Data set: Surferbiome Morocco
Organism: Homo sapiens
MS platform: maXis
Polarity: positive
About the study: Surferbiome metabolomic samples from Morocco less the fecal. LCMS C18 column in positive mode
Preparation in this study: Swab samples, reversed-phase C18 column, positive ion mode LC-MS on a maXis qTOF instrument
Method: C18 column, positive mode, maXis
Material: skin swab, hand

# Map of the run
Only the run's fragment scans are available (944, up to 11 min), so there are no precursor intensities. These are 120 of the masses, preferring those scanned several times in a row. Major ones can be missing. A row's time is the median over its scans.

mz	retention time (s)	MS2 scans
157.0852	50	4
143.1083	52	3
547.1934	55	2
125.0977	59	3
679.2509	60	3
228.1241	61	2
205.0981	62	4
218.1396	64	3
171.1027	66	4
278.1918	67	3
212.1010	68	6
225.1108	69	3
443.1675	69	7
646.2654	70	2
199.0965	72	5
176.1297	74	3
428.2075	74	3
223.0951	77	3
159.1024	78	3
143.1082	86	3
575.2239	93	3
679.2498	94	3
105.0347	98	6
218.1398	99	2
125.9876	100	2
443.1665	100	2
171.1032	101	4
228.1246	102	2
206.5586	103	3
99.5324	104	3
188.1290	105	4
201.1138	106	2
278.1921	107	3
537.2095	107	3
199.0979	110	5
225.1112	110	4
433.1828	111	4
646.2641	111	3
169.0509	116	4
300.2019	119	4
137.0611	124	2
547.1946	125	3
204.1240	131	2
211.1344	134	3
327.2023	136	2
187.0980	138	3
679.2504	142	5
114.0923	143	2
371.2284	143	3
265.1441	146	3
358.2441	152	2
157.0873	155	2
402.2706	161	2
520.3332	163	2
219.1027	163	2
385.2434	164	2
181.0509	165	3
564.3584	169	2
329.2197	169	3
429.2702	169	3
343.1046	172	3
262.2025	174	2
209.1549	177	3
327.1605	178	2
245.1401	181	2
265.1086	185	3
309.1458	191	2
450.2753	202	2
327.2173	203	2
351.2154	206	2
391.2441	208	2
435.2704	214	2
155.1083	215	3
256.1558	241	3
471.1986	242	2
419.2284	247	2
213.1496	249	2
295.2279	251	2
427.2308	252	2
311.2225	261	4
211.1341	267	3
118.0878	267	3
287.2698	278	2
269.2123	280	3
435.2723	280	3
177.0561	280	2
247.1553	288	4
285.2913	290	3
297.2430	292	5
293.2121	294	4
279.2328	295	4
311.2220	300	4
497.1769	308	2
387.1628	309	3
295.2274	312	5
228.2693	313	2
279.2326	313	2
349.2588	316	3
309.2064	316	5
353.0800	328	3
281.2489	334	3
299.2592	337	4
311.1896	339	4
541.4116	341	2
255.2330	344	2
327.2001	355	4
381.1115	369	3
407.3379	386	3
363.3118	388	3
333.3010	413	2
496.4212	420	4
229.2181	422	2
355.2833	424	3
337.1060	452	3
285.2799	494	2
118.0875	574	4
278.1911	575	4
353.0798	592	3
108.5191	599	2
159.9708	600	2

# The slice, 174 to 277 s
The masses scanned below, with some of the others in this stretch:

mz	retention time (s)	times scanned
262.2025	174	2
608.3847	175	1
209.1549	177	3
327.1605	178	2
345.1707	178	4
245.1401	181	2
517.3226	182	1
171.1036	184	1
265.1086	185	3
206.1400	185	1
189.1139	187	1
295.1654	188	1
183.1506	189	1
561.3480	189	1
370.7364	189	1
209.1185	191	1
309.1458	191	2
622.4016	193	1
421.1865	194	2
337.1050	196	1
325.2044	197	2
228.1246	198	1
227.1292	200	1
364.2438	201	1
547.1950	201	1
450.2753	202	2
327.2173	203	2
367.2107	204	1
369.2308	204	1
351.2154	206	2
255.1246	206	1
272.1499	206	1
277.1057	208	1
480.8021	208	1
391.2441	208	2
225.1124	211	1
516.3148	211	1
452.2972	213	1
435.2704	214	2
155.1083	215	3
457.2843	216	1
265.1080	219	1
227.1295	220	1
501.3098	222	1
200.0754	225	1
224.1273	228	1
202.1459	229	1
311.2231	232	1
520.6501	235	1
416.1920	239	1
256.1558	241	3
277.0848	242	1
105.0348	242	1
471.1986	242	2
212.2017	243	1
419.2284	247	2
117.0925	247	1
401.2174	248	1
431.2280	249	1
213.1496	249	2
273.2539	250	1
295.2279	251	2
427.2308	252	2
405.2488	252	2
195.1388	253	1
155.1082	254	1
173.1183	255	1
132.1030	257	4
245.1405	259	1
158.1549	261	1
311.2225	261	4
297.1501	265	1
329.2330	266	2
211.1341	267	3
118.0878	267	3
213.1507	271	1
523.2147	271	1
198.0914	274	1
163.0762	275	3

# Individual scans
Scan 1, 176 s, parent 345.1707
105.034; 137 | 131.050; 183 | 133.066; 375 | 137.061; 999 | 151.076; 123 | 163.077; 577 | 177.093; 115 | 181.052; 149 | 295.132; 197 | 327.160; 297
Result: Ion formula C20H25O5+; adduct and structure open. Confidence 1.00. Likely class: Dibenzylbutane lignans.
Peak assignments: m/z 327.160 C20H23O4+ (H2O lost) | m/z 181.052 C9H9O4+ | m/z 177.093 C11H13O2+ | m/z 163.077 C10H11O2+ | m/z 151.076 C9H11O2+ | m/z 137.061 C8H9O2+ | m/z 133.066 C9H9O+ | m/z 131.050 C9H7O+ | m/z 105.034 C7H5O+

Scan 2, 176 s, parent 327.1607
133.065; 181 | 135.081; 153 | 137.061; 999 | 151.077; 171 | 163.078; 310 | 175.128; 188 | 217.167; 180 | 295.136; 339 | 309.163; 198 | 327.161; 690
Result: Ion formula C20H23O4+; adduct and structure open. Confidence 1.00.
Ranked candidates for C20H26O6 [M+H-2H2O]+: Secoisolariciresinol, COc1cc(CC(CO)C(CO)Cc2ccc(O)c(OC)c2)ccc1O (0.24) | not listed (0.76)
Peak assignments: m/z 295.136 C19H19O3+ (CH4O lost) | m/z 163.078 C10H11O2+ | m/z 151.077 C9H11O2+ | m/z 137.061 C8H9O2+ | m/z 135.081 C9H11O+ | m/z 133.065 C9H9O+

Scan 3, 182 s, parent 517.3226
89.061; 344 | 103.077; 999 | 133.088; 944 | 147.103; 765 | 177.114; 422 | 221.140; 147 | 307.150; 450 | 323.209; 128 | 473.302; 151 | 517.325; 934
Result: Ion C23H49O12+, likely [M+H]+ of C23H48O12; structure open. Confidence 0.93. Likely class: Organooxygen compounds.
Ranked candidates for C23H48O12 [M+H]+: COCCOCCOCCOCCOCCOCCOCCOCCOCCOCCOCCO (0.52) | CC(O)COCCOCCOCCOCCOCCOCCOCCOCCOCCOCCO (0.04) | not listed (0.44)
Peak assignments: m/z 517.325 C23H49O12+ (precursor) | m/z 473.302 C21H45O11+ (C2H4O lost) | m/z 323.209 C15H31O7+ | m/z 221.140 C10H21O5+ | m/z 177.114 C8H17O4+ | m/z 147.103 C7H15O3+ | m/z 133.088 C6H13O3+ | m/z 103.077 C5H11O2+ | m/z 89.061 C4H9O2+

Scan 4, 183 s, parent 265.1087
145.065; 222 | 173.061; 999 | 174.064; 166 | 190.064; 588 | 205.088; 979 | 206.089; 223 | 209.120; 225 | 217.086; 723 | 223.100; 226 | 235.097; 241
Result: Ion formula C14H17O5+; adduct and structure open. Confidence 1.00.
Peak assignments: m/z 235.097 C13H15O4+ (CH2O lost) | m/z 223.100 C12H15O4+ (C2H2O lost) | m/z 217.086 C13H13O3+ (CH4O2 lost) | m/z 209.120 C12H17O3+ (C2O2 lost) | m/z 205.088 C12H13O3+ (C2H4O2 lost) | m/z 173.061 C11H9O2+ (C3H8O3 lost) | m/z 145.065 C10H9O+

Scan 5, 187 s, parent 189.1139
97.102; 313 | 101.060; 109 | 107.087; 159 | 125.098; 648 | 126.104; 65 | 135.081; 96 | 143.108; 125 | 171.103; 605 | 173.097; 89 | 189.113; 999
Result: C9H16O4, [M+H]+: Azelaic acid or an isomer (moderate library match). O=C(O)CCCCCCCC(=O)O Lipid shorthand: FA 9:1;O2. Class: Lipids and lipid-like molecules > Fatty Acyls.
Peak assignments: m/z 189.113 C9H17O4+ (precursor) | m/z 171.103 C9H15O3+ (H2O lost) | m/z 143.108 C8H15O2+ (CH2O2 lost) | m/z 135.081 C9H11O+ (3 H2O lost) | m/z 125.098 C8H13O+ (CH2O2 + H2O lost) | m/z 107.087 C8H11+ | m/z 97.102 C7H13+ (C2H4O4 lost)

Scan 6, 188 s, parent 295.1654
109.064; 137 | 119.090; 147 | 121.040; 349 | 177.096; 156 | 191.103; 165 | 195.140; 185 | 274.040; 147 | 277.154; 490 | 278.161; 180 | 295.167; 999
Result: Mass differences fit H2O to 277.154.

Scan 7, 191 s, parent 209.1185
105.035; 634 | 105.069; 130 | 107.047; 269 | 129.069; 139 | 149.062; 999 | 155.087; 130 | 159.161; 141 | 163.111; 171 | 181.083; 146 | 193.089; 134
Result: Ion formula C12H17O3+; adduct and structure open. Confidence 0.98.
Ranked candidates for C12H16O3 [M+H]+: 2-propan-2-yloxyethyl benzoate, CC(C)OCCOC(=O)c1ccccc1 (0.18) | propan-2-yl 3-hydroxy-3-phenylpropanoate, CC(C)OC(=O)CC(O)c1ccccc1 (0.03) | not listed (0.79)
Peak assignments: m/z 193.089 C11H13O3+ (CH4 lost) | m/z 155.087 C12H11+ (3 H2O lost) | m/z 149.062 C9H9O2+ (C3H8O lost) | m/z 129.069 C10H9+ | m/z 105.069 C8H9+ | m/z 105.035 C7H5O+

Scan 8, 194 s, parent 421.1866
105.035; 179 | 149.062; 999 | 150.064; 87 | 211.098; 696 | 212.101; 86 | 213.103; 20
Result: Ion formula C22H29O8+; adduct and structure open. Confidence 1.00. Likely class: Benzene and substituted derivatives.
Peak assignments: m/z 211.098 C11H15O4+ | m/z 149.062 C9H9O2+ | m/z 105.035 C7H5O+

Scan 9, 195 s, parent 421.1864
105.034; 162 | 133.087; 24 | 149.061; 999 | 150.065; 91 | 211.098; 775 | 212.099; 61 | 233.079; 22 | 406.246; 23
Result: Ion formula C22H29O8+; adduct and structure open. Confidence 1.00. Likely class: Benzene and substituted derivatives.
Peak assignments: m/z 211.098 C11H15O4+ | m/z 149.061 C9H9O2+ | m/z 105.034 C7H5O+

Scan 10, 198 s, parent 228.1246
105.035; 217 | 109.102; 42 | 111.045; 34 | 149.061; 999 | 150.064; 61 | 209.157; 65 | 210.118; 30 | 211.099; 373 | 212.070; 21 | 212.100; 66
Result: Likely 2-(2-Hydroxyethoxy)ethyl benzoate, O=C(OCCOCCO)c1ccccc1 (C11H14O4, [M+NH4]+). Confidence 0.79. Likely class: Benzene and substituted derivatives.
Ranked candidates for C11H14O4 [M+NH4]+: 2-(2-Hydroxyethoxy)ethyl benzoate, O=C(OCCOCCO)c1ccccc1 (0.79) | not listed (0.21)
Peak assignments: m/z 211.099 C11H15O4+ (NH3 lost) | m/z 149.061 C9H9O2+ (*CCOC(=O)c1ccccc1) | m/z 109.102 C8H13+ | m/z 105.035 C7H5O+ benzoyl

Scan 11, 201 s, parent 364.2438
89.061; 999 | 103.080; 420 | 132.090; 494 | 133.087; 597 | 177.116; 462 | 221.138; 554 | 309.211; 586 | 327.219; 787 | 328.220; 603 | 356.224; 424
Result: Fragments with one fitting formula: 89.061 C4H9O2+. Commonly read as 89.061 (polyethylene glycol unit), though other structures fit.

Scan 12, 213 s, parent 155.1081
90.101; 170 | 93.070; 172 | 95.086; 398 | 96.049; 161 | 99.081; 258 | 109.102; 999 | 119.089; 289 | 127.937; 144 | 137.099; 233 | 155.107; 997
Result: Ion C9H15O2+, likely [M+H]+ of C9H14O2; structure open. Confidence 0.92. Likely class: Lactones.
Ranked candidates for C9H14O2 [M+H]+: Octahydrocoumarin, trans-(-)-, O=C1CCC2CCCCC2O1 (0.16) | 5-pent-1-enyloxolan-2-one, CCCC=CC1CCC(=O)O1 (0.16) | 5-(3-methylbut-1-enyl)oxolan-2-one, CC(C)C=CC1CCC(=O)O1 (0.05) | 5-(2,2-dimethylcyclopropyl)oxolan-2-one, CC1(C)CC1C1CCC(=O)O1 (0.03) | not listed (0.60)
Peak assignments: m/z 155.107 C9H15O2+ (precursor) | m/z 137.099 C9H13O+ (H2O lost) | m/z 109.102 C8H13+ (CH2O2 lost) | m/z 99.081 C6H11O+ (C3H4O lost) | m/z 95.086 C7H11+ (C2H4O2 lost) | m/z 93.070 C7H9+ (C2H6O2 lost)

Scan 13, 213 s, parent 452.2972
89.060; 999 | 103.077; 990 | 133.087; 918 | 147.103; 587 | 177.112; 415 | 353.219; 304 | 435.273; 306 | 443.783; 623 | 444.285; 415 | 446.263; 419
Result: Mass differences fit NH3 to 435.273. Fragments with one fitting formula: 89.060 C4H9O2+. Commonly read as 89.060 (polyethylene glycol unit), though other structures fit.

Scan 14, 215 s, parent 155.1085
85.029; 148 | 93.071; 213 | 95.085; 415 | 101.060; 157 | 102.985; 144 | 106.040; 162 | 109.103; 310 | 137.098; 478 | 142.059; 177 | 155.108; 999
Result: Ion formula C9H15O2+; adduct and structure open. Confidence 0.91.
Peak assignments: m/z 155.108 C9H15O2+ (precursor) | m/z 137.098 C9H13O+ (H2O lost) | m/z 109.103 C8H13+ (CH2O2 lost) | m/z 101.060 C5H9O2+ (C4H6 lost) | m/z 95.085 C7H11+ (C2H4O2 lost) | m/z 93.071 C7H9+ (C2H6O2 lost) | m/z 85.029 C4H5O2+ (C5H10 lost)

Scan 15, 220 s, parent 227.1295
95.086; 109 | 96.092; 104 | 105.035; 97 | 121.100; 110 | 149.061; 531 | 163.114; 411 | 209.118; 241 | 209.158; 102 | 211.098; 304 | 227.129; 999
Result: Ion formula C12H19O4+; adduct and structure open. Confidence 0.97.
Peak assignments: m/z 227.129 C12H19O4+ (precursor) | m/z 211.098 C11H15O4+ (CH4 lost) | m/z 209.118 C12H17O3+ (H2O lost) | m/z 163.114 C11H15O+ (CH2O2 + H2O lost) | m/z 149.061 C9H9O2+ | m/z 105.035 C7H5O+ | m/z 95.086 C7H11+

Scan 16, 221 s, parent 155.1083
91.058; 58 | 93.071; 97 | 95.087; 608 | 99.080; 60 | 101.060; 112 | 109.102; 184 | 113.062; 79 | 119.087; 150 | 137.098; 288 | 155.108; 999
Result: Ion C9H15O2+, likely [M+H]+ of C9H14O2; structure open. Confidence 0.89.
Ranked candidates for C9H14O2 [M+H]+: 5-pent-1-enyloxolan-2-one, CCCC=CC1CCC(=O)O1 (0.14) | 5-(3-methylbut-1-enyl)oxolan-2-one, CC(C)C=CC1CCC(=O)O1 (0.04) | not listed (0.82)
Peak assignments: m/z 155.108 C9H15O2+ (precursor) | m/z 137.098 C9H13O+ (H2O lost) | m/z 119.087 C9H11+ (2 H2O lost) | m/z 113.062 C6H9O2+ (C3H6 lost) | m/z 109.102 C8H13+ (CH2O2 lost) | m/z 101.060 C5H9O2+ (C4H6 lost) | m/z 99.080 C6H11O+ (C3H4O lost) | m/z 95.087 C7H11+ (C2H4O2 lost) | m/z 93.071 C7H9+ (C2H6O2 lost)

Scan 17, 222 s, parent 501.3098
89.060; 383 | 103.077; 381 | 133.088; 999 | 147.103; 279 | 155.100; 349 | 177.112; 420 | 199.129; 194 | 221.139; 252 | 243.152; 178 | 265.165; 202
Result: Best ion formula, uncertain: C26H45O9+. Confidence 0.79.
Peak assignments: m/z 265.165 C12H25O6+ | m/z 221.139 C10H21O5+ | m/z 177.112 C8H17O4+ | m/z 147.103 C7H15O3+ | m/z 133.088 C6H13O3+ | m/z 103.077 C5H11O2+ | m/z 89.060 C4H9O2+

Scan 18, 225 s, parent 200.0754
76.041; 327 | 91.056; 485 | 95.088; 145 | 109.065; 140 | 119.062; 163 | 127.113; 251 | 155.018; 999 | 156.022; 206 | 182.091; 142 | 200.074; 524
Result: Ion C9H14NO2S+, likely [M+H]+ of C9H13NO2S; structure open. Confidence 0.81.
Peak assignments: m/z 200.074 C9H14NO2S+ (precursor) | m/z 155.018 C7H7O2S+ (C2H7N lost) | m/z 109.065 C7H9O+ (C2H5NOS lost) | m/z 95.088 C7H11+ | m/z 91.056 C7H7+ | m/z 76.041 C2H6NO2+

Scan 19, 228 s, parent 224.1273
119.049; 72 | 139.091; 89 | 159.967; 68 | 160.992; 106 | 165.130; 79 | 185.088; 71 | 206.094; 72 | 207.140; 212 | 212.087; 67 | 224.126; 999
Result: Ion formula C10H19NNaO3+; adduct and structure open. This ion alone may not settle the call.

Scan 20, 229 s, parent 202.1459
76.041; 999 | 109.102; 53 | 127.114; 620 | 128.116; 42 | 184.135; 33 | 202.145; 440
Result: Ion formula C10H20NO3+; adduct and structure open. Confidence 1.00. Likely class: Carboxylic acids and derivatives.
Peak assignments: m/z 202.145 C10H20NO3+ (precursor) | m/z 127.114 C8H15O+ (C2H5NO2 lost) | m/z 109.102 C8H13+ (C2H7NO3 lost) | m/z 76.041 C2H6NO2+

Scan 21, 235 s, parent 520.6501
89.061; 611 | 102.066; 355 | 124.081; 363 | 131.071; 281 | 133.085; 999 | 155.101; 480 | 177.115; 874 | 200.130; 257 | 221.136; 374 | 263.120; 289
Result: Fragments with one fitting formula: 89.061 C4H9O2+. Commonly read as 89.061 (polyethylene glycol unit), though other structures fit.

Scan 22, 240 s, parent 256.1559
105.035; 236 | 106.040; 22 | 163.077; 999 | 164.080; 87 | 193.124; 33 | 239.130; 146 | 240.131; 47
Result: Ion C13H22NO4+, likely [M+NH4]+ of C13H18O4; structure open. Confidence 0.97. Likely class: Benzene and substituted derivatives.
Ranked candidates for C13H18O4 [M+NH4]+: 1-(1-hydroxypropan-2-yloxy)propan-2-yl benzoate, CC(CO)OCC(C)OC(=O)c1ccccc1 (0.13) | 1-(2-hydroxypropoxy)propan-2-yl benzoate, CC(O)COCC(C)OC(=O)c1ccccc1 (0.10) | 2-(2-hydroxypropoxy)propyl benzoate, CC(O)COC(C)COC(=O)c1ccccc1 (0.08) | 2-(1-hydroxypropan-2-yloxy)propyl benzoate, CC(CO)OC(C)COC(=O)c1ccccc1 (0.05) | not listed (0.64)
Peak assignments: m/z 239.130 C13H19O4+ (NH3 lost) | m/z 163.077 C10H11O2+ | m/z 105.035 C7H5O+

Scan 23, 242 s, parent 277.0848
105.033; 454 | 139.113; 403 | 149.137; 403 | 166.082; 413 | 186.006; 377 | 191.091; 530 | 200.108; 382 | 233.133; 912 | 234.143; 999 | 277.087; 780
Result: Comes out with scan 22, and together they fit one molecule, C13H18O4, as [M+NH4]+ there and [M+K]+ here. So this ion is probably C13H18KO4+.

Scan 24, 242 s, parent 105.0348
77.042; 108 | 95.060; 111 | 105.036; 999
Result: Best ion formula, uncertain: C7H5O+. May be an in-source fragment.

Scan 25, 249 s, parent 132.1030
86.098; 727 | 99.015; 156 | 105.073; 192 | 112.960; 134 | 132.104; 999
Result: Ion C6H14NO2+, likely [M+H]+ of C6H13NO2; structure open. Confidence 0.95. Likely class: Carboxylic acids and derivatives.
Ranked candidates for C6H13NO2 [M+H]+: Isoleucine, CCC(C)C(N)C(=O)O (0.26) | Leucine, CC(C)CC(N)C(=O)O (0.05) | not listed (0.69)
Peak assignments: m/z 132.104 C6H14NO2+ (precursor) | m/z 86.098 C5H12N+ (CH2O2 lost)

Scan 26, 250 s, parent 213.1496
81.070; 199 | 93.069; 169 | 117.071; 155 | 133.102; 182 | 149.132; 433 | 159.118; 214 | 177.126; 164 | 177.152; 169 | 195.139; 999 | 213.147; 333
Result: Ion formula C12H21O3+; adduct and structure open. Confidence 0.98.
Peak assignments: m/z 195.139 C12H19O2+ (H2O lost) | m/z 159.118 C12H15+ (3 H2O lost) | m/z 149.132 C11H17+ (CH2O2 + H2O lost) | m/z 133.102 C10H13+ | m/z 117.071 C9H9+ | m/z 93.069 C7H9+ | m/z 81.070 C6H9+

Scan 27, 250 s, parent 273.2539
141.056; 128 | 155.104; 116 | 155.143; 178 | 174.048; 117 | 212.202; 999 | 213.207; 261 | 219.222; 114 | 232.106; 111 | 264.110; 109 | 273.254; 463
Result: Mass differences fit 3 H2O to 219.222.

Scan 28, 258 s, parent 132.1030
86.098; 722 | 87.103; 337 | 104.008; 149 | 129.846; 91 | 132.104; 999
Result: Ion C6H14NO2+, likely [M+H]+ of C6H13NO2; structure open. Confidence 0.97. Likely class: Carboxylic acids and derivatives.
Ranked candidates for C6H13NO2 [M+H]+: Leucine, CC(C)CC(N)C(=O)O (0.26) | Isoleucine, CCC(C)C(N)C(=O)O (0.04) | not listed (0.70)
Peak assignments: m/z 132.104 C6H14NO2+ (precursor) | m/z 86.098 C5H12N+ (CH2O2 lost)

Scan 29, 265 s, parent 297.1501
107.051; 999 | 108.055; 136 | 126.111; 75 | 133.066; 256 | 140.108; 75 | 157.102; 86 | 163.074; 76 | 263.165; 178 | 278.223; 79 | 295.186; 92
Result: Ion formula C19H21O3+; adduct and structure open. Confidence 0.96.
Peak assignments: m/z 157.102 C12H13+ | m/z 133.066 C9H9O+ | m/z 107.051 C7H7O+

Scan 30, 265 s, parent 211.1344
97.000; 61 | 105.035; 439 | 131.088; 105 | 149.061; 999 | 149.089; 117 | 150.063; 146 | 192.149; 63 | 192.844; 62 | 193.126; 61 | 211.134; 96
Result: Ion formula C12H19O3+; adduct and structure open. Confidence 0.96.
Peak assignments: m/z 211.134 C12H19O3+ (precursor) | m/z 149.061 C9H9O2+ | m/z 105.035 C7H5O+

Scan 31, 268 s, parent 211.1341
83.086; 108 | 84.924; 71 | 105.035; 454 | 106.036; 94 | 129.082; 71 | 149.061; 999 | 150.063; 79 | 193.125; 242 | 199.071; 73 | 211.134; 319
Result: Ion formula C12H19O3+; adduct and structure open. Confidence 0.97.
Peak assignments: m/z 211.134 C12H19O3+ (precursor) | m/z 193.125 C12H17O2+ (H2O lost) | m/z 149.061 C9H9O2+ | m/z 105.035 C7H5O+ | m/z 83.086 C6H11+

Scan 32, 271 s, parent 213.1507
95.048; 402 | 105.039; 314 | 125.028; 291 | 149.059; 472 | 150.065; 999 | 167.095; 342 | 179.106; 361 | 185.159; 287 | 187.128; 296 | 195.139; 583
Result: Best ion formula, uncertain: C12H21O3+. Some main peaks are unassigned, so the spectrum may be mixed.

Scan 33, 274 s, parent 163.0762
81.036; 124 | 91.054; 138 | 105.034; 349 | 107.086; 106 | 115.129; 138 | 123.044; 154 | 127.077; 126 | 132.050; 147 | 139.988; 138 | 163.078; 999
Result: Ion C10H11O2+, likely [M+H]+ of C10H10O2; structure open. Confidence 0.95.
Ranked candidates for C10H10O2 [M+H]+: Allyl benzoate, C=CCOC(=O)c1ccccc1 (0.23) | Benzoylacetone, CC(=O)CC(=O)c1ccccc1 (0.10) | 2-prop-1-en-2-yloxybenzaldehyde, C=C(C)Oc1ccccc1C=O (0.09) | not listed (0.58)
Peak assignments: m/z 163.078 C10H11O2+ (precursor) | m/z 123.044 C7H7O2+ (C3H4 lost) | m/z 107.086 C8H11+ (C2O2 lost) | m/z 105.034 C7H5O+ (C3H6O lost) | m/z 91.054 C7H7+ (C3H4O2 lost) | m/z 81.036 C5H5O+ (C5H6O lost)

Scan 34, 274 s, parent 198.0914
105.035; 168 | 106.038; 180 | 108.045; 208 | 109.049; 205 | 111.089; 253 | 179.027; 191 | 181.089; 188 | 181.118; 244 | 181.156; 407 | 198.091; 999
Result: No confident match or formula.

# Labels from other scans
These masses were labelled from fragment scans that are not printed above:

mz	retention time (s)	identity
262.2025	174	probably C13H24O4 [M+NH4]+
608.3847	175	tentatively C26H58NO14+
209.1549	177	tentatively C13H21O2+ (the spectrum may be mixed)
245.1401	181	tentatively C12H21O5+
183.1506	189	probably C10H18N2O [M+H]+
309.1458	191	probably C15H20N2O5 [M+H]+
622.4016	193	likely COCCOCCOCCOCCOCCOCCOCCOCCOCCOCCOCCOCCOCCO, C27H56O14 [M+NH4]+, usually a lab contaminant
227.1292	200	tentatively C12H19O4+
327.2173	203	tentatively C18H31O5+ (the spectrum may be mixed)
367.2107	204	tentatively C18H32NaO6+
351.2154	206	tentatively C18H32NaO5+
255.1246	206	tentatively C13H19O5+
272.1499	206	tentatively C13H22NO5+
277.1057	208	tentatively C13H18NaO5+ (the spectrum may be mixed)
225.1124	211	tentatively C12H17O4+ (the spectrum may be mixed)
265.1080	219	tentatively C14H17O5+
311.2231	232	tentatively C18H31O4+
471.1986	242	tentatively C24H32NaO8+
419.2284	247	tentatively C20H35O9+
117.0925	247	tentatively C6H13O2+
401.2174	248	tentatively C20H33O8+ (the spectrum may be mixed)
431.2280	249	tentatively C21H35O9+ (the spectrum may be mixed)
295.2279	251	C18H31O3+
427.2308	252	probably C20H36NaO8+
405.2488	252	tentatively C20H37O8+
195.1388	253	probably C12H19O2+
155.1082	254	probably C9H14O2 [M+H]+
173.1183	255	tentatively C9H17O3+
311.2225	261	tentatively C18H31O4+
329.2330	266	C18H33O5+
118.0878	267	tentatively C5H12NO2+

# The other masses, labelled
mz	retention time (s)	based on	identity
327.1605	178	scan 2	C20H23O4+
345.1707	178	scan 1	C20H25O5+
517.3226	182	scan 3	probably C23H48O12 [M+H]+
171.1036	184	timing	probably [M+H-H2O]+ of the molecule that gives 189.1139 (tentatively Azelaic acid or an isomer)
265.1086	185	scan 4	C14H17O5+
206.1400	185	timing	probably [M+NH4]+ of the molecule that gives 189.1139 (tentatively Azelaic acid or an isomer)
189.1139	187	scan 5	tentatively Azelaic acid or an isomer, C9H16O4 [M+H]+
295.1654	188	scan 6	unknown
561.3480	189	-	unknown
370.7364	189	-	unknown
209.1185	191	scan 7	C12H17O3+
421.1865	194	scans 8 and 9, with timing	probably [2M+H]+ of the molecule that gives 228.1246 (likely 2-(2-Hydroxyethoxy)ethyl benzoate), usually a lab contaminant
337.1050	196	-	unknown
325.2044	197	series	likely a PEG-type polymer or detergent, one of a series with steps of C2H4O
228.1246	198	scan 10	likely 2-(2-Hydroxyethoxy)ethyl benzoate, C11H14O4 [M+NH4]+, usually a lab contaminant
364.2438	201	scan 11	unknown
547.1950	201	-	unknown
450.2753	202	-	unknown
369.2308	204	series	likely a PEG-type polymer or detergent, one of a series with steps of C2H4O
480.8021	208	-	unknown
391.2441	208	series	likely a PEG-type polymer or detergent, one of a series with steps of C2H4O
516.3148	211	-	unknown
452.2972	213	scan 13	unknown
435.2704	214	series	likely a PEG-type polymer or detergent, one of a series with steps of C2H4O
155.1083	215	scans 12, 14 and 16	probably C9H14O2 [M+H]+
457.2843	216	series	likely a PEG-type polymer or detergent, one of a series with steps of C2H4O
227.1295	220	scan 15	C12H19O4+
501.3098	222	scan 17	tentatively C26H45O9+, in a PEG-type series, so probably a contaminant
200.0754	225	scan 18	probably C9H13NO2S [M+H]+
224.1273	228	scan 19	probably C10H19NNaO3+
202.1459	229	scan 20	C10H20NO3+
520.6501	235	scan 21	unknown
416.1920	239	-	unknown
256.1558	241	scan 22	probably C13H18O4 [M+NH4]+
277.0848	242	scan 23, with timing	probably [M+K]+ of the molecule that gives 256.1558 (C13H18O4)
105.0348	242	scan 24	tentatively C7H5O+
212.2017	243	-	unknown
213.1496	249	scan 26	C12H21O3+
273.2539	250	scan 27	unknown
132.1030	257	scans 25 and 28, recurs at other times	probably C6H13NO2 [M+H]+ (perhaps background, or a peak's tail)
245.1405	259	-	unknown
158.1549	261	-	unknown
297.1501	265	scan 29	C19H21O3+
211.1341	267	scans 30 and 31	C12H19O3+
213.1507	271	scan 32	tentatively C12H21O3+ (the spectrum may be mixed)
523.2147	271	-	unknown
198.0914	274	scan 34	unknown
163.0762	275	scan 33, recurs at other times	probably C10H10O2 [M+H]+ (perhaps background, or a peak's tail)

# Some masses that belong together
- At 187 s, 3 masses probably come from one molecule, tentatively Azelaic acid or an isomer (C9H16O4): 189.1139 [M+H]+, 206.1400 [M+NH4]+ and 171.1036 [M+H-H2O]+.
- At 198 s, 2 masses probably come from one molecule, likely 2-(2-Hydroxyethoxy)ethyl benzoate (C11H14O4), usually a lab contaminant: 228.1246 [M+NH4]+ and 421.1865 [2M+H]+.
- At 241 s, 2 masses probably come from one molecule, C13H18O4: 256.1558 [M+NH4]+ and 277.0848 [M+K]+.